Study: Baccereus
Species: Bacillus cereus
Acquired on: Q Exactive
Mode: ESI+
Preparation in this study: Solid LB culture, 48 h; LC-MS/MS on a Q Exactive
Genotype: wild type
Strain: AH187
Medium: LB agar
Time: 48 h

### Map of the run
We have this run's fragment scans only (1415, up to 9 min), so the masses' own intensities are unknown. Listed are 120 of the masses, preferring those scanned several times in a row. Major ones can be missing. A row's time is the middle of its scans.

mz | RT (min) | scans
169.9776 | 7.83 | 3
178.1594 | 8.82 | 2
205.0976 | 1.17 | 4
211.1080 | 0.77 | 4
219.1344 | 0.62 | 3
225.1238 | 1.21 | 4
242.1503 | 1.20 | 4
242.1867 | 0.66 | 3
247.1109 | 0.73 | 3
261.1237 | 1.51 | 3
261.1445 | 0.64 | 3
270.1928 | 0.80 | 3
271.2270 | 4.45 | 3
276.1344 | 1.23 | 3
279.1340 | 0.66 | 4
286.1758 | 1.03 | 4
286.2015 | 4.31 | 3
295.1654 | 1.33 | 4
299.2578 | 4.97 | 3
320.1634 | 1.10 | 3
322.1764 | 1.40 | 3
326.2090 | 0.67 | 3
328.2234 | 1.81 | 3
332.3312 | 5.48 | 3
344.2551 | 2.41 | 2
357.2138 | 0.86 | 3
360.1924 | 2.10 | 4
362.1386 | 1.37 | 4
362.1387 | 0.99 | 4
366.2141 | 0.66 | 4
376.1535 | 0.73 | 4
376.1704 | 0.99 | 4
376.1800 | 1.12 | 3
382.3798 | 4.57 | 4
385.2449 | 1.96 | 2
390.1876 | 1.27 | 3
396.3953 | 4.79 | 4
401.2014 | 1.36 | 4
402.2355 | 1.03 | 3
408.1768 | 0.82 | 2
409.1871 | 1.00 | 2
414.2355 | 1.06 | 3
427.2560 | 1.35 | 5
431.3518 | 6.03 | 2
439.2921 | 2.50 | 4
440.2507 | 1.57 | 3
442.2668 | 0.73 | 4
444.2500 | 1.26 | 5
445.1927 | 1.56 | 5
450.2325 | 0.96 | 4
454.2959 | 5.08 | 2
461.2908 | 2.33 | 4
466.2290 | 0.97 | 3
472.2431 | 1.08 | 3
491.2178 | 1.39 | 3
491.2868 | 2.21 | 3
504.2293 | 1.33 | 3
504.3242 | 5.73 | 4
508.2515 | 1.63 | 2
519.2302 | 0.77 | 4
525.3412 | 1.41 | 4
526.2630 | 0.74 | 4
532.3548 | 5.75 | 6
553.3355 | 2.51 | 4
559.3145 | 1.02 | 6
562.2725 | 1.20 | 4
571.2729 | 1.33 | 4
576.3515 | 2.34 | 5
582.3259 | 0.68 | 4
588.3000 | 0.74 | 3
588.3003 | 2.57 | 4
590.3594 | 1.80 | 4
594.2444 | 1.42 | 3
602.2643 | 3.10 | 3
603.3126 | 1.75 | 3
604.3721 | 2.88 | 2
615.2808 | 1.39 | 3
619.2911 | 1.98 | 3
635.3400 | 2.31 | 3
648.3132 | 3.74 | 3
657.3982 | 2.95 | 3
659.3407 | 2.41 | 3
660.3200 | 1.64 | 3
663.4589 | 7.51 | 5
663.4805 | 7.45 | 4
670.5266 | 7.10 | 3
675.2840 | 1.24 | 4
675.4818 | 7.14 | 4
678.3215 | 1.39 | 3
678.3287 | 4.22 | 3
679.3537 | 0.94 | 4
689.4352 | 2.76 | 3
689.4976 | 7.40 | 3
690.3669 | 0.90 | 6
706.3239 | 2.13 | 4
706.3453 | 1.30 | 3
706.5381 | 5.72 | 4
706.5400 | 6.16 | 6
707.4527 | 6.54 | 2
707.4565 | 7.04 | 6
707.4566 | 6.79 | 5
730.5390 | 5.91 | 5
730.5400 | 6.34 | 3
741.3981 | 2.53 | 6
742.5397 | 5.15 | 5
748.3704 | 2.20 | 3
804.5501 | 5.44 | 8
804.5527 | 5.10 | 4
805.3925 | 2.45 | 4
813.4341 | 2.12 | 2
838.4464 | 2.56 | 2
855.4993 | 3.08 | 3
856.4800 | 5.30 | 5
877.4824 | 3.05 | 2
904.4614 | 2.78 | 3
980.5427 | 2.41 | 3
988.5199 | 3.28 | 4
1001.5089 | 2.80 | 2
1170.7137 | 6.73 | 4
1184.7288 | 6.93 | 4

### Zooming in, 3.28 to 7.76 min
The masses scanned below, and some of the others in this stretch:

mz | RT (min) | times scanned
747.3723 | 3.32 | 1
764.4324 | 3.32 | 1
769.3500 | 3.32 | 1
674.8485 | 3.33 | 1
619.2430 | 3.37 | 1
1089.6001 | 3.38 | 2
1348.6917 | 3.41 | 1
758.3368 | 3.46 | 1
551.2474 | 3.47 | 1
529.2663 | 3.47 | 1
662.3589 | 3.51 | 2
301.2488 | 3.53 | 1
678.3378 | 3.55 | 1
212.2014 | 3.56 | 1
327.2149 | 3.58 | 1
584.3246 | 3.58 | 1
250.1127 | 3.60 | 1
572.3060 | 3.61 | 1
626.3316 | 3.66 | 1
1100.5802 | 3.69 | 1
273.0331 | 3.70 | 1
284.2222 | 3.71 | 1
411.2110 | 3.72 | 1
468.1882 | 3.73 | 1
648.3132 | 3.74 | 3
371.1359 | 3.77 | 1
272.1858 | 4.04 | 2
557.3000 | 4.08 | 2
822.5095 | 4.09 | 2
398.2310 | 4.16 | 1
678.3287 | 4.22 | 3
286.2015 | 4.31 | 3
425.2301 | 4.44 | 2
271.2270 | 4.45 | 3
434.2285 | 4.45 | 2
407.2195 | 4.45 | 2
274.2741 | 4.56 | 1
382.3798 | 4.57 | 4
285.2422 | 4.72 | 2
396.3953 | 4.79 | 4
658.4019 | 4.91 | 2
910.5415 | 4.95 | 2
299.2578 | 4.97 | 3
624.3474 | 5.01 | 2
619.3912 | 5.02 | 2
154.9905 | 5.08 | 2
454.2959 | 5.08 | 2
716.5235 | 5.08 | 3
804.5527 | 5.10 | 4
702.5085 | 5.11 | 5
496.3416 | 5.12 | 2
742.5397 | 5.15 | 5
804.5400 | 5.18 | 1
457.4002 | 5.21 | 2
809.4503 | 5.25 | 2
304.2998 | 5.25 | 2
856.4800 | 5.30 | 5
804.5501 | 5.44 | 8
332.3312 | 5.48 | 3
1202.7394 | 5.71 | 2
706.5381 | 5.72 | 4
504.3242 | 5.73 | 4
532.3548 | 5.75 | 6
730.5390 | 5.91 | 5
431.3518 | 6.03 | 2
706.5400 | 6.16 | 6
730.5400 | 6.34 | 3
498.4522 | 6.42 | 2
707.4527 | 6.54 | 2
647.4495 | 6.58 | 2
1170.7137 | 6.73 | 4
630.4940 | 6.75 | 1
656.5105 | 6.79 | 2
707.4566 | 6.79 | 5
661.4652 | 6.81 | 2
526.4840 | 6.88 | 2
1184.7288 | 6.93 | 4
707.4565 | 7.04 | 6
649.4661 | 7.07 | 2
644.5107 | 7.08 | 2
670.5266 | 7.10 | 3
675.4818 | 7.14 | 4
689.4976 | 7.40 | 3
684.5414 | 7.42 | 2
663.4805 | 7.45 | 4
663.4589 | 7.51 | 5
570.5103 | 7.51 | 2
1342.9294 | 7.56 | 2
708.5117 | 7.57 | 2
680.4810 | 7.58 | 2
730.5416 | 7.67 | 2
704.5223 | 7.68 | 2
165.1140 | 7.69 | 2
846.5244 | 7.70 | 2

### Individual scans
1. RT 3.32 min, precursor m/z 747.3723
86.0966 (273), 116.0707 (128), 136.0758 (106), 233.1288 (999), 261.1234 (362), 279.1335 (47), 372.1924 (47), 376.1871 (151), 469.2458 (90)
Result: C39H51N6O9+; most likely C39H50N6O9 as [M+H]+. No structure assigned.
Peak formulas, by exact mass:
- 86.0966: C5H12N+
- 116.0707: C5H10NO2+
- 136.0758: C8H10NO+
- 233.1288: C13H17N2O2+
- 261.1234: C14H17N2O3+
- 279.1335: C14H19N2O4+
- 372.1924: C20H26N3O4+
- 376.1871: C19H26N3O5+

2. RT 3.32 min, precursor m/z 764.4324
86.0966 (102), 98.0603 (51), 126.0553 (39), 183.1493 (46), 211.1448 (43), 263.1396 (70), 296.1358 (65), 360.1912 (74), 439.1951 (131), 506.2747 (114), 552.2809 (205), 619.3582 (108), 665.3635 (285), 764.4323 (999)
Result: [M+Na]+ of C38H59N7O8; a weak lead is CCC(C)C(NC(=O)C(NC(=O)C1CCCN1C(=O)C(Cc1ccccc1)NC(=O)C1CCCN1C(=O)CN)C(C)CC)C(=O)NC(C(=O)O)C(C)C or something close to it. Class: Polypeptides.
Possible structures for C38H59N7O8 [M+Na]+ (probability):
- CCC(C)C(NC(=O)C(NC(=O)C1CCCN1C(=O)C(Cc1ccccc1)NC(=O)C1CCCN1C(=O)CN)C(C)CC)C(=O)NC(C(=O)O)C(C)C (18%)
- CCC(C)C(NC(=O)C1CCCN1C(=O)C(Cc1ccccc1)NC(=O)C1CCCN1C(=O)CN)C(=O)NC(CC(C)C)C(=O)NC(C(=O)O)C(C)C (6%)
- other (76%)
Peak formulas, by exact mass:
- 86.0966: C5H12N+
- 98.0603: C5H8NO+
- 126.0553: C6H8NO2+
- 183.1493: C10H19N2O+
- 211.1448: C11H19N2O2+
- 263.1396: C14H19N2O3+
- 296.1358: C12H18N5O4+
- 764.4323: C38H59N7NaO8+ precursor

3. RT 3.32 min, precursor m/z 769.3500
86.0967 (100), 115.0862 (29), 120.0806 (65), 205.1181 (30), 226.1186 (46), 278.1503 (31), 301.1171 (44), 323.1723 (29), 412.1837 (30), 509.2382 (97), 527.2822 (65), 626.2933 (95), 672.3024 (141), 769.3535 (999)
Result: C39H50N6NaO9+; most likely C39H50N6O9 as [M+Na]+. No structure assigned. Another ion of the same compound would help confirm this.
Peak formulas, by exact mass:
- 86.0967: C5H12N+
- 115.0862: C5H11N2O+
- 120.0806: C8H10N+
- 226.1186: C10H16N3O3+
- 278.1503: C14H20N3O3+
- 769.3535: C39H50N6NaO9+ precursor

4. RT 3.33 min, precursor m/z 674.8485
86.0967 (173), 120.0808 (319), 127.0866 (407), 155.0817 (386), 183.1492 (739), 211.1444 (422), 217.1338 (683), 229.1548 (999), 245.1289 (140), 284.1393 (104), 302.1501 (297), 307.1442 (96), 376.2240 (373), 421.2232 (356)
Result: By mass alone: 155.0817 C7H11N2O2+, 127.0866 C6H11N2O+, 120.0808 C8H10N+, 86.0967 C5H12N+. Possible markers: 120.0808 (phenylalanine immonium), 86.0967 (leucine or isoleucine immonium). No formula scored well. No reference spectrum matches.

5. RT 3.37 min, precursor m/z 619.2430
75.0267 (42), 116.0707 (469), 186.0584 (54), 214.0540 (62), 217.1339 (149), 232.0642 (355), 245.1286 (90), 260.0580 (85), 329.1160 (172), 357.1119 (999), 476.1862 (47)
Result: Best ion formula, uncertain: C29H39N4O9S+.
Peak formulas, by exact mass:
- 75.0267: C3H7S+
- 116.0707: C5H10NO2+
- 186.0584: C8H12NO2S+
- 214.0540: C9H12NO3S+
- 217.1339: C13H17N2O+
- 232.0642: C9H14NO4S+
- 245.1286: C14H17N2O2+
- 329.1160: C14H21N2O5S+
- 357.1119: C15H21N2O6S+
- 476.1862: C23H30N3O6S+

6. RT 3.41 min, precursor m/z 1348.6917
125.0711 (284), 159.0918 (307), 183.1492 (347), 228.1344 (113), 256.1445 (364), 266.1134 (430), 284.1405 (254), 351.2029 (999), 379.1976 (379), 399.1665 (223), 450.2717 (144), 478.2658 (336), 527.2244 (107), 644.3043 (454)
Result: Best ion formula, uncertain: C63H94N15O18+.
Peak formulas, by exact mass:
- 125.0711: C6H9N2O+
- 159.0918: C10H11N2+
- 183.1492: C10H19N2O+
- 228.1344: C10H18N3O3+
- 256.1445: C15H18N3O+
- 266.1134: C12H16N3O4+
- 284.1405: C16H18N3O2+

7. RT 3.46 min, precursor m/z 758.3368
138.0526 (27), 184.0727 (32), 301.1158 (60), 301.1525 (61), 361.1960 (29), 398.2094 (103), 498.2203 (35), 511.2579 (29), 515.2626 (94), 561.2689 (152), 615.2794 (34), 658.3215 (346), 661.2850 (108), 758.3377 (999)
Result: C38H49N5NaO10+; most likely C38H49N5O10 as [M+Na]+. No structure assigned.
Peak formulas, by exact mass:
- 138.0526: C5H9NNaO2+
- 301.1525: C15H22N2NaO3+
- 758.3377: C38H49N5NaO10+ precursor

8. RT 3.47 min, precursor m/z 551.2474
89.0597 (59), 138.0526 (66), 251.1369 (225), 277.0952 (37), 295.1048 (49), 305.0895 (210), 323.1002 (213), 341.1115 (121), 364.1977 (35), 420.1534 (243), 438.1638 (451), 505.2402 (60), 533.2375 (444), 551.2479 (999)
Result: C27H36N4NaO7+; most likely C27H36N4O7 as [M+Na]+. No structure assigned.
Peak formulas, by exact mass:
- 138.0526: C5H9NNaO2+
- 251.1369: C11H20N2NaO3+
- 277.0952: C15H14N2NaO2+
- 341.1115: C16H18N2NaO5+
- 420.1534: C21H23N3NaO5+
- 438.1638: C21H25N3NaO6+
- 533.2375: C27H34N4NaO6+
- 551.2479: C27H36N4NaO7+ precursor

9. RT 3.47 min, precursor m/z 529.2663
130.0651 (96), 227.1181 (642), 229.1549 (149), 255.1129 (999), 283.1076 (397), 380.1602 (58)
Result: Comes out with scan 8, and together they fit one molecule, C27H36N4O7, as [M+Na]+ there and [M+H]+ here. That would make the ion C27H37N4O7+.
Peak formulas, by exact mass:
- 130.0651: C9H8N+
- 227.1181: C14H15N2O+
- 229.1549: C11H21N2O3+
- 255.1129: C15H15N2O2+
- 283.1076: C16H15N2O3+
- 380.1602: C21H22N3O4+

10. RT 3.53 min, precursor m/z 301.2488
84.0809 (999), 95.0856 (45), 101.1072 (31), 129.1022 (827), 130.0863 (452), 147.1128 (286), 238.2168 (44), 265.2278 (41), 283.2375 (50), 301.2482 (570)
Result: Tentatively Lys-C10:0, CCCCCCCCCC(=O)NC(CCCCN)C(=O)O (C16H32N2O3, [M+H]+). Class: Carboxylic acids and derivatives.
Possible structures for C16H32N2O3 [M+H]+ (probability):
- Lys-C10:0, CCCCCCCCCC(=O)NC(CCCCN)C(=O)O (66%)
- other (34%)
Peak formulas, by exact mass:
- 84.0809: C5H10N+
- 95.0856: C7H11+
- 129.1022: C6H13N2O+
- 130.0863: C6H12NO2+
- 147.1128: C6H15N2O2+
- 238.2168: C15H28NO+
- 265.2278: C16H29N2O+
- 283.2375: C16H31N2O2+
- 301.2482: C16H33N2O3+ precursor

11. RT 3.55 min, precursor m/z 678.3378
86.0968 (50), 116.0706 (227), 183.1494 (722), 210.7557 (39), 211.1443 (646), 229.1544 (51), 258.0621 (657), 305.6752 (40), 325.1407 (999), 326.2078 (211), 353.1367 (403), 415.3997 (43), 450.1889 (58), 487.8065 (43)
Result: By mass alone: 116.0706 C5H10NO2+, 86.0968 C5H12N+. Candidate ion formulas, none certain: C35H49N3NaO9+, score 0.18. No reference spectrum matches.

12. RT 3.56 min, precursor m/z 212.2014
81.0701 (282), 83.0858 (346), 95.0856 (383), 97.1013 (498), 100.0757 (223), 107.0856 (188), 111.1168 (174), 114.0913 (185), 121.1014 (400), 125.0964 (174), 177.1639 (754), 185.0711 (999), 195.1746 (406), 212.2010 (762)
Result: The ion is C13H26NO+.
Peak formulas, by exact mass:
- 81.0701: C6H9+
- 83.0858: C6H11+
- 95.0856: C7H11+
- 97.1013: C7H13+
- 100.0757: C5H10NO+
- 107.0856: C8H11+
- 111.1168: C8H15+
- 114.0913: C6H12NO+
- 125.0964: C8H13O+
- 177.1639: C13H21+
- 195.1746: C13H23O+
- 212.2010: C13H26NO+ precursor

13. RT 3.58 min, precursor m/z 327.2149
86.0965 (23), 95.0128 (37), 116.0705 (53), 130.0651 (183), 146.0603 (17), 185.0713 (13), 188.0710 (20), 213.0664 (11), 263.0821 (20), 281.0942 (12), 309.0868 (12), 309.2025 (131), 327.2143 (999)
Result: By mass alone: 130.0651 C9H8N+, 116.0705 C5H10NO2+, 95.0128 C5H3O2+, 86.0965 C5H12N+. Possible markers: 130.0651 (indole methylene). No formula scored well. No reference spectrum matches.

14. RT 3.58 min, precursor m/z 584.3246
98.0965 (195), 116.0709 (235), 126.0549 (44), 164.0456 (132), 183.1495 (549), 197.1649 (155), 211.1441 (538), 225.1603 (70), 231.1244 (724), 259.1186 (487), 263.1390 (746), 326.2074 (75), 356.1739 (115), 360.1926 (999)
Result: By mass alone: 116.0709 C5H10NO2+, 98.0965 C6H12N+. No formula scored well. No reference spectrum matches.

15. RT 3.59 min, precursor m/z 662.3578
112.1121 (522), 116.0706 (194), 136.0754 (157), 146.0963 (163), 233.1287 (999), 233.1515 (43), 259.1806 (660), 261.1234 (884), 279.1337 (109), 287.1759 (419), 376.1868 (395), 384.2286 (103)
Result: Best ion formula, uncertain: C36H48N5O7+.
Peak formulas, by exact mass:
- 112.1121: C7H14N+
- 116.0706: C5H10NO2+
- 136.0754: C8H10NO+
- 146.0963: C10H12N+
- 233.1287: C13H17N2O2+
- 259.1806: C16H23N2O+
- 261.1234: C14H17N2O3+
- 279.1337: C14H19N2O4+
- 287.1759: C17H23N2O2+
- 376.1868: C19H26N3O5+
- 384.2286: C22H30N3O3+

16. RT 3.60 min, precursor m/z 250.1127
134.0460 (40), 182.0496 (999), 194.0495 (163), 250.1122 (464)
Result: Tentatively N-(3-methylbut-2-enyl)-2-methylsulfanyl-7H-purin-6-amine, CSc1nc(NCC=C(C)C)c2[nH]cnc2n1 (C11H15N5S, [M+H]+).
Possible structures for C11H15N5S [M+H]+ (probability):
- N-(3-methylbut-2-enyl)-2-methylsulfanyl-7H-purin-6-amine, CSc1nc(NCC=C(C)C)c2[nH]cnc2n1 (61%)
- other (39%)
Peak formulas, by exact mass:
- 134.0460: C5H4N5+
- 182.0496: C6H8N5S+
- 194.0495: C7H8N5S+
- 250.1122: C11H16N5S+ precursor

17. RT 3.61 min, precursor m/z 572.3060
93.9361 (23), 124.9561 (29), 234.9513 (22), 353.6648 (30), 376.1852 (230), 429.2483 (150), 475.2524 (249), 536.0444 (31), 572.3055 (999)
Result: Best ion formula, uncertain: C27H43N5NaO7+.
Peak formulas, by exact mass:
- 376.1852: C17H27N3NaO5+
- 475.2524: C22H36N4NaO6+
- 572.3055: C27H43N5NaO7+ precursor

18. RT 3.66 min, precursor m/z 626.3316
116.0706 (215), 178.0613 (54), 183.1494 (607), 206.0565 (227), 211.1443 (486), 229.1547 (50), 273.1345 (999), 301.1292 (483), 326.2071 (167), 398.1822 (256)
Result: C31H44N7O7+; most likely C31H43N7O7 as [M+H]+. No structure assigned.
Peak formulas, by exact mass:
- 116.0706: C5H10NO2+
- 178.0613: C8H8N3O2+
- 183.1494: C10H19N2O+
- 206.0565: C9H8N3O3+
- 211.1443: C11H19N2O2+
- 229.1547: C11H21N2O3+
- 326.2071: C16H28N3O4+
- 398.1822: C20H24N5O4+

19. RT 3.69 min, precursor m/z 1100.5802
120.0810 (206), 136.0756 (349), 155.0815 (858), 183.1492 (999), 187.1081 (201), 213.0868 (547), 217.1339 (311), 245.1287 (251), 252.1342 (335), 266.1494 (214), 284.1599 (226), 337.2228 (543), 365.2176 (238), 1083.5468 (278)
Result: By mass alone: 155.0815 C7H11N2O2+, 120.0810 C8H10N+. Possible markers: 120.0810 (phenylalanine immonium). No formula scored well. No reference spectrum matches.

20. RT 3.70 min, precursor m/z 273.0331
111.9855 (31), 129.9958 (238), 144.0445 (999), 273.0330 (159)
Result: Likely Indolokine A5, O=C(O)c1csc(C(=O)c2c[nH]c3ccccc23)n1 (C13H8N2O3S, [M+H]+). Class: Indoles and derivatives.
Possible structures for C13H8N2O3S [M+H]+ (probability):
- Indolokine A5, O=C(O)c1csc(C(=O)c2c[nH]c3ccccc23)n1 (73%)
- 1H-indole-3-carbonyl 1,3-thiazole-4-carboxylate, O=C(OC(=O)c1c[nH]c2ccccc12)c1cscn1 (3%)
- other (24%)
Peak formulas, by exact mass:
- 129.9958: C4H4NO2S+ from *c1nc(C(=O)O)cs1
- 144.0445: C9H6NO+ from *C(=O)c1c[nH]c2ccccc12
- 273.0330: C13H9N2O3S+ precursor

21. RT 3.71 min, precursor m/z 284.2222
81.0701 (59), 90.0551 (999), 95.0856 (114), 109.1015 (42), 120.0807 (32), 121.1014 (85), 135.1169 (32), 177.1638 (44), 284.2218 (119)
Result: C16H30NO3+; most likely C16H29NO3 as [M+H]+. No structure assigned. Class: Carboxylic acids and derivatives.
Peak formulas, by exact mass:
- 81.0701: C6H9+
- 90.0551: C3H8NO2+
- 95.0856: C7H11+
- 109.1015: C8H13+
- 121.1014: C9H13+
- 177.1638: C13H21+
- 284.2218: C16H30NO3+ precursor

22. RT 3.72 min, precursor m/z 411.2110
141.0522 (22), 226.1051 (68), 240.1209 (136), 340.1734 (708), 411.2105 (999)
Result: C18H32N2NaO7+; most likely C18H32N2O7 as [M+Na]+. No structure assigned.
Peak formulas, by exact mass:
- 226.1051: C9H17NNaO4+
- 240.1209: C10H19NNaO4+
- 340.1734: C15H27NNaO6+
- 411.2105: C18H32N2NaO7+ precursor

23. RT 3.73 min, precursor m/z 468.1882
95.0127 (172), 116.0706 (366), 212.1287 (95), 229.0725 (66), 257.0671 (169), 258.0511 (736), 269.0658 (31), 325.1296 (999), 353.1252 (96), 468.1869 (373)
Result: By mass alone: 116.0706 C5H10NO2+, 95.0127 C5H3O2+. No formula scored well. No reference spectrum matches.

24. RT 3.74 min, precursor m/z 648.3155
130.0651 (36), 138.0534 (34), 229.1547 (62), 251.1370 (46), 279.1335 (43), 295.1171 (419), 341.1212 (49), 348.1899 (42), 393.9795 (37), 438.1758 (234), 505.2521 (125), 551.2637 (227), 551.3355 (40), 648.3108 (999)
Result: Comes out with scan 18, and together they fit one molecule, C31H43N7O7, as [M+H]+ there and [M+Na]+ here. So this ion is probably C31H43N7NaO7+.
Peak formulas, by exact mass:
- 130.0651: C9H8N+
- 229.1547: C11H21N2O3+
- 251.1370: C11H20N2NaO3+
- 505.2521: C25H34N6NaO4+
- 551.3355: C30H43N6O4+
- 648.3108: C31H43N7NaO7+ precursor

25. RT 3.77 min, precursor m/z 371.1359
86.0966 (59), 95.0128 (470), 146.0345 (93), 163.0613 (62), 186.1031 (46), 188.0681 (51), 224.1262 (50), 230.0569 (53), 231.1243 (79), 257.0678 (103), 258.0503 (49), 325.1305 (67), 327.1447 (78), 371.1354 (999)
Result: Best ion formula, uncertain: C18H19N4O5+.
Peak formulas, by exact mass:
- 86.0966: C5H12N+
- 95.0128: C5H3O2+
- 146.0345: C7H4N3O+
- 163.0613: C7H7N4O+
- 186.1031: C11H12N3+
- 230.0569: C11H8N3O3+
- 231.1243: C12H15N4O+
- 257.0678: C12H9N4O3+
- 258.0503: C12H8N3O4+
- 325.1305: C17H17N4O3+
- 327.1447: C17H19N4O3+
- 371.1354: C18H19N4O5+ precursor

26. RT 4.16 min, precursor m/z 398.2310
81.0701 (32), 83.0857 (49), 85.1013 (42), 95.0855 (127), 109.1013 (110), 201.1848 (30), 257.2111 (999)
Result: Level 3: LPE 12:0 | C17H36NO7P | [M+H]+.
Peak formulas, by exact mass:
- 83.0857: C6H11+
- 85.1013: C6H13+
- 95.0855: C7H11+
- 109.1013: C8H13+
- 257.2111: C15H29O3+

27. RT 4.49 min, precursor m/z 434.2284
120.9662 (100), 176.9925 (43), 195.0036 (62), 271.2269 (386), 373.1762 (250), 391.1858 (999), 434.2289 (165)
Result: Likely the lipid LPE 13:0 (C18H38NO7P, [M+Na]+).
Peak formulas, by exact mass:
- 176.9925: C3H7NaO5P+
- 195.0036: C3H9NaO6P+
- 271.2269: C16H31O3+
- 373.1762: C16H31NaO6P+
- 391.1858: C16H33NaO7P+
- 434.2289: C18H38NNaO7P+ precursor

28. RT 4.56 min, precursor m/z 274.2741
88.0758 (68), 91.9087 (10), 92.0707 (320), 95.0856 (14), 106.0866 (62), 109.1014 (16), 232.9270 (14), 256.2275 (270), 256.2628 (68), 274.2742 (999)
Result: The ion is C16H36NO2+.
Peak formulas, by exact mass:
- 88.0758: C4H10NO+
- 92.0707: C3H10NO2+
- 95.0856: C7H11+
- 106.0866: C4H12NO2+
- 109.1014: C8H13+
- 256.2628: C16H34NO+
- 274.2742: C16H36NO2+ precursor

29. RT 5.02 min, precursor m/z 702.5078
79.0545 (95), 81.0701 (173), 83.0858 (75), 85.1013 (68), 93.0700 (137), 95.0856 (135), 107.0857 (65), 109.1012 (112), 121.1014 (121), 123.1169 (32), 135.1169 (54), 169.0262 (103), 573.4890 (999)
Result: The ion is C38H73NO8P+. Class: Glycerophospholipids.
Peak formulas, by exact mass:
- 79.0545: C6H7+
- 81.0701: C6H9+
- 83.0858: C6H11+
- 85.1013: C6H13+
- 93.0700: C7H9+
- 95.0856: C7H11+
- 107.0857: C8H11+
- 109.1012: C8H13+
- 121.1014: C9H13+
- 135.1169: C10H15+
- 169.0262: C4H10O5P+
- 573.4890: C37H65O4+

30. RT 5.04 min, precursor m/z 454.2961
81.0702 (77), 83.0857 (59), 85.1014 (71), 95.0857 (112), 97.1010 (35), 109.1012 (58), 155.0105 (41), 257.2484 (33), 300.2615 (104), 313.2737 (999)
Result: The ion is C21H45NO7P+. Class: Glycerophospholipids.
Peak formulas, by exact mass:
- 81.0702: C6H9+
- 83.0857: C6H11+
- 85.1014: C6H13+
- 95.0857: C7H11+
- 109.1012: C8H13+
- 155.0105: C3H8O5P+
- 313.2737: C19H37O3+

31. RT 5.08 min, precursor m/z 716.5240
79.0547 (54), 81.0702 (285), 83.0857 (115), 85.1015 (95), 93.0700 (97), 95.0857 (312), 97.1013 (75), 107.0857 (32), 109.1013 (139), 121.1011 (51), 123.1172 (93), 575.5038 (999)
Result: phosphatidylethanolamine; PE 34:2; C39H74NO8P; [M+H]+.
Peak formulas, by exact mass:
- 79.0547: C6H7+
- 81.0702: C6H9+
- 83.0857: C6H11+
- 85.1015: C6H13+
- 93.0700: C7H9+
- 95.0857: C7H11+
- 97.1013: C7H13+
- 109.1013: C8H13+
- 121.1011: C9H13+
- 123.1172: C9H15+
- 575.5038: C37H67O4+

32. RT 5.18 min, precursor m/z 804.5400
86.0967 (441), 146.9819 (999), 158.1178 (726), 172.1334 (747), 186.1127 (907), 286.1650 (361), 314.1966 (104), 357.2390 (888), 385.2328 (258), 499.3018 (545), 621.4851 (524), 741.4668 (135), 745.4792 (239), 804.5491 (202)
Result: By mass alone: 172.1334 C9H18NO2+, 158.1178 C8H16NO2+, 86.0967 C5H12N+. No formula scored well. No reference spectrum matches.

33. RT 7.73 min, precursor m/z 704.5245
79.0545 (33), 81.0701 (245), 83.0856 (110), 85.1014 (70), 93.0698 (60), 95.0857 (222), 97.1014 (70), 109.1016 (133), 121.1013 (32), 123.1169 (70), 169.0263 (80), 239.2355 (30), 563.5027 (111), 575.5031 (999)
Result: The ion is C38H75NO8P+. Class: Glycerophospholipids.
Peak formulas, by exact mass:
- 81.0701: C6H9+
- 83.0856: C6H11+
- 85.1014: C6H13+
- 93.0698: C7H9+
- 95.0857: C7H11+
- 97.1014: C7H13+
- 109.1016: C8H13+
- 123.1169: C9H15+
- 169.0263: C4H10O5P+
- 563.5027: C36H67O4+
- 575.5031: C37H67O4+

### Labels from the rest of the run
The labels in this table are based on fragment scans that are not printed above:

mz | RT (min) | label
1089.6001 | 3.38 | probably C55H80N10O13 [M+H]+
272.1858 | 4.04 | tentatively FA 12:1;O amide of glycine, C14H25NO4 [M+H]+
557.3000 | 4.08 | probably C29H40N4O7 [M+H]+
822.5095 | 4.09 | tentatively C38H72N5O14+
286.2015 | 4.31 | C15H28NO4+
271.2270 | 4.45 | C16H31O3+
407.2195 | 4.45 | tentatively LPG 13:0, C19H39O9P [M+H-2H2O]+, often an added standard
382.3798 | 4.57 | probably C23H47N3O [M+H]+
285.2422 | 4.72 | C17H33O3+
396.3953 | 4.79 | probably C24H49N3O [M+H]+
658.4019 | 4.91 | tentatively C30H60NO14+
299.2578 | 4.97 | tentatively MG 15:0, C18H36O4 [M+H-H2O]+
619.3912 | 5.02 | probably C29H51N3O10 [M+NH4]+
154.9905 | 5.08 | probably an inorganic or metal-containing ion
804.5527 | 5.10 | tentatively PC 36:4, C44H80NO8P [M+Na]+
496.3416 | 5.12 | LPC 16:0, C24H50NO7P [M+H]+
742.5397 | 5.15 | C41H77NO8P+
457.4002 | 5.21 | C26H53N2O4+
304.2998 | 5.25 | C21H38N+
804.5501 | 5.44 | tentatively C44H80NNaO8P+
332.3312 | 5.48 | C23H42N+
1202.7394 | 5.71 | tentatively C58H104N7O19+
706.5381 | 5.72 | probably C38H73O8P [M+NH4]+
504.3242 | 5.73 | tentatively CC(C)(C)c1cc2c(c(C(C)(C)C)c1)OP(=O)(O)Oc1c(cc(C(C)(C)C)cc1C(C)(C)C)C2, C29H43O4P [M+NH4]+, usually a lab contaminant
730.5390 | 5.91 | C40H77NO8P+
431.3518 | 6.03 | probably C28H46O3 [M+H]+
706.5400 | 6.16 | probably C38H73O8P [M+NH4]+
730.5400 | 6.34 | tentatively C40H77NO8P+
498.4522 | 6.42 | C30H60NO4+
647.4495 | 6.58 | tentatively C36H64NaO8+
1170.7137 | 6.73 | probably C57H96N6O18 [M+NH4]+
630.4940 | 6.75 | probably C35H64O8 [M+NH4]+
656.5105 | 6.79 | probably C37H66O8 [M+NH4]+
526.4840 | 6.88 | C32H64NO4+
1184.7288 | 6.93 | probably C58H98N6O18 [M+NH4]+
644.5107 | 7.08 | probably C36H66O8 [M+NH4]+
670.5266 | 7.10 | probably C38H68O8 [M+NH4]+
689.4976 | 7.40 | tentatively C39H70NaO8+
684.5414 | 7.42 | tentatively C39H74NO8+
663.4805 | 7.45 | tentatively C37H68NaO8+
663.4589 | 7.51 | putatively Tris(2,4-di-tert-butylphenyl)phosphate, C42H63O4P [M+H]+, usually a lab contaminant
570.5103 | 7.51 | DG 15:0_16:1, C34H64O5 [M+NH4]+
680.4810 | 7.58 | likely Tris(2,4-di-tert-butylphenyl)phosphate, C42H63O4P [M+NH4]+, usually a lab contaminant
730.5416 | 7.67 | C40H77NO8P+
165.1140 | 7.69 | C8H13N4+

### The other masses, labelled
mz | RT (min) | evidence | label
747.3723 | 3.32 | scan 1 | probably C39H50N6O9 [M+H]+
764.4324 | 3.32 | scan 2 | tentatively CCC(C)C(NC(=O)C(NC(=O)C1CCCN1C(=O)C(Cc1ccccc1)NC(=O)C1CCCN1C(=O)CN)C(C)CC)C(=O)NC(C(=O)O)C(C)C or an isomer, C38H59N7O8 [M+Na]+
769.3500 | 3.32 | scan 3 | probably C39H50N6O9 [M+Na]+
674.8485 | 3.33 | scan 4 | unlabelled
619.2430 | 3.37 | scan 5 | tentatively C29H39N4O9S+
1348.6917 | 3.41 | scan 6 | tentatively C63H94N15O18+
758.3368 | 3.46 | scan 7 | probably C38H49N5O10 [M+Na]+
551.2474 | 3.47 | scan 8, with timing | probably [M+Na]+ of the molecule that gives 529.2663 (C27H36N4O7)
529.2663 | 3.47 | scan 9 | probably C27H36N4O7 [M+H]+
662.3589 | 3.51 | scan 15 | tentatively C36H48N5O7+
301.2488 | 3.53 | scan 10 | tentatively Lys-C10:0, C16H32N2O3 [M+H]+
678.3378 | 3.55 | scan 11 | unlabelled
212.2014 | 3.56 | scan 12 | C13H26NO+
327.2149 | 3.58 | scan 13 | unlabelled
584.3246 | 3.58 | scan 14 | unlabelled
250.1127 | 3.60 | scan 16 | tentatively N-(3-methylbut-2-enyl)-2-methylsulfanyl-7H-purin-6-amine, C11H15N5S [M+H]+
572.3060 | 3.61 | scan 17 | tentatively C27H43N5NaO7+
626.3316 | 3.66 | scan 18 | probably C31H43N7O7 [M+H]+
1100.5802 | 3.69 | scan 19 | unlabelled
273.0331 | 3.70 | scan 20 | likely Indolokine A5, C13H8N2O3S [M+H]+
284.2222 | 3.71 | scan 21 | probably C16H29NO3 [M+H]+
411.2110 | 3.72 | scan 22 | probably C18H32N2O7 [M+Na]+
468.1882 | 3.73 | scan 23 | unlabelled
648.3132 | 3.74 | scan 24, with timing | probably [M+Na]+ of the molecule that gives 626.3316 (C31H43N7O7)
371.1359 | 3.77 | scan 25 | tentatively C18H19N4O5+
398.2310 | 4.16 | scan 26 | LPE 12:0, C17H36NO7P [M+H]+
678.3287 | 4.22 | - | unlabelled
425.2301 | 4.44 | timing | probably [M+H-H2O]+ of the molecule that gives 407.2195 (tentatively LPG 13:0), often an added standard
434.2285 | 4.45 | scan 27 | likely LPE 13:0, C18H38NO7P [M+Na]+
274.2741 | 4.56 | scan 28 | C16H36NO2+
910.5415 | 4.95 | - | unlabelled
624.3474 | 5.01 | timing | probably [M+Na]+ of the molecule that gives 619.3912 (C29H51N3O10)
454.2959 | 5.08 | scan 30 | C21H45NO7P+
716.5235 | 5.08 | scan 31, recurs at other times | PE 34:2, C39H74NO8P [M+H]+ (perhaps background, or a peak's tail)
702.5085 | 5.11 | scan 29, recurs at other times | C38H73NO8P+ (perhaps background, or a peak's tail)
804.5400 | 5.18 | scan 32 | unlabelled
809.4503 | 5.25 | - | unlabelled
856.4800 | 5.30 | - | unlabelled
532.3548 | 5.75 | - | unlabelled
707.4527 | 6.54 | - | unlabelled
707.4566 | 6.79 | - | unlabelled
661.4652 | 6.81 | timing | probably [M+Na]+ of the molecule that gives 656.5105 (C37H66O8)
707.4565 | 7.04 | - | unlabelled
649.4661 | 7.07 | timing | probably [M+Na]+ of the molecule that gives 644.5107 (C36H66O8)
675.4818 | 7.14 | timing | probably [M+Na]+ of the molecule that gives 670.5266 (C38H68O8)
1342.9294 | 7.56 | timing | probably [2M+NH4]+ of the molecule that gives 680.4810 (likely Tris(2,4-di-tert-butylphenyl)phosphate), usually a lab contaminant
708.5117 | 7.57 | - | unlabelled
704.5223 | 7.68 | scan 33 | C38H75NO8P+
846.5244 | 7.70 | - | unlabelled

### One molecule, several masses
- At 3.47 min, 2 masses probably come from one molecule, C27H36N4O7: 529.2663 [M+H]+ and 551.2474 [M+Na]+.
- At 3.66 min, 2 masses probably come from one molecule, C31H43N7O7: 626.3316 [M+H]+ and 648.3132 [M+Na]+.
- At 4.45 min, 2 masses probably come from one molecule, tentatively LPG 13:0 (C19H39O9P), often an added standard: 407.2195 [M+H-2H2O]+ and 425.2301 [M+H-H2O]+.
- At 5.02 min, 2 masses probably come from one molecule, C29H51N3O10: 619.3912 [M+NH4]+ and 624.3474 [M+Na]+.
- At 6.79 min, 2 masses probably come from one molecule, C37H66O8: 656.5105 [M+NH4]+ and 661.4652 [M+Na]+.
- At 7.08 min, 2 masses probably come from one molecule, C36H66O8: 644.5107 [M+NH4]+ and 649.4661 [M+Na]+.
- At 7.10 min, 2 masses probably come from one molecule, C38H68O8: 670.5266 [M+NH4]+ and 675.4818 [M+Na]+.
- At 7.58 min, 2 masses probably come from one molecule, likely Tris(2,4-di-tert-butylphenyl)phosphate (C42H63O4P), usually a lab contaminant: 680.4810 [M+NH4]+ and 1342.9294 [2M+NH4]+.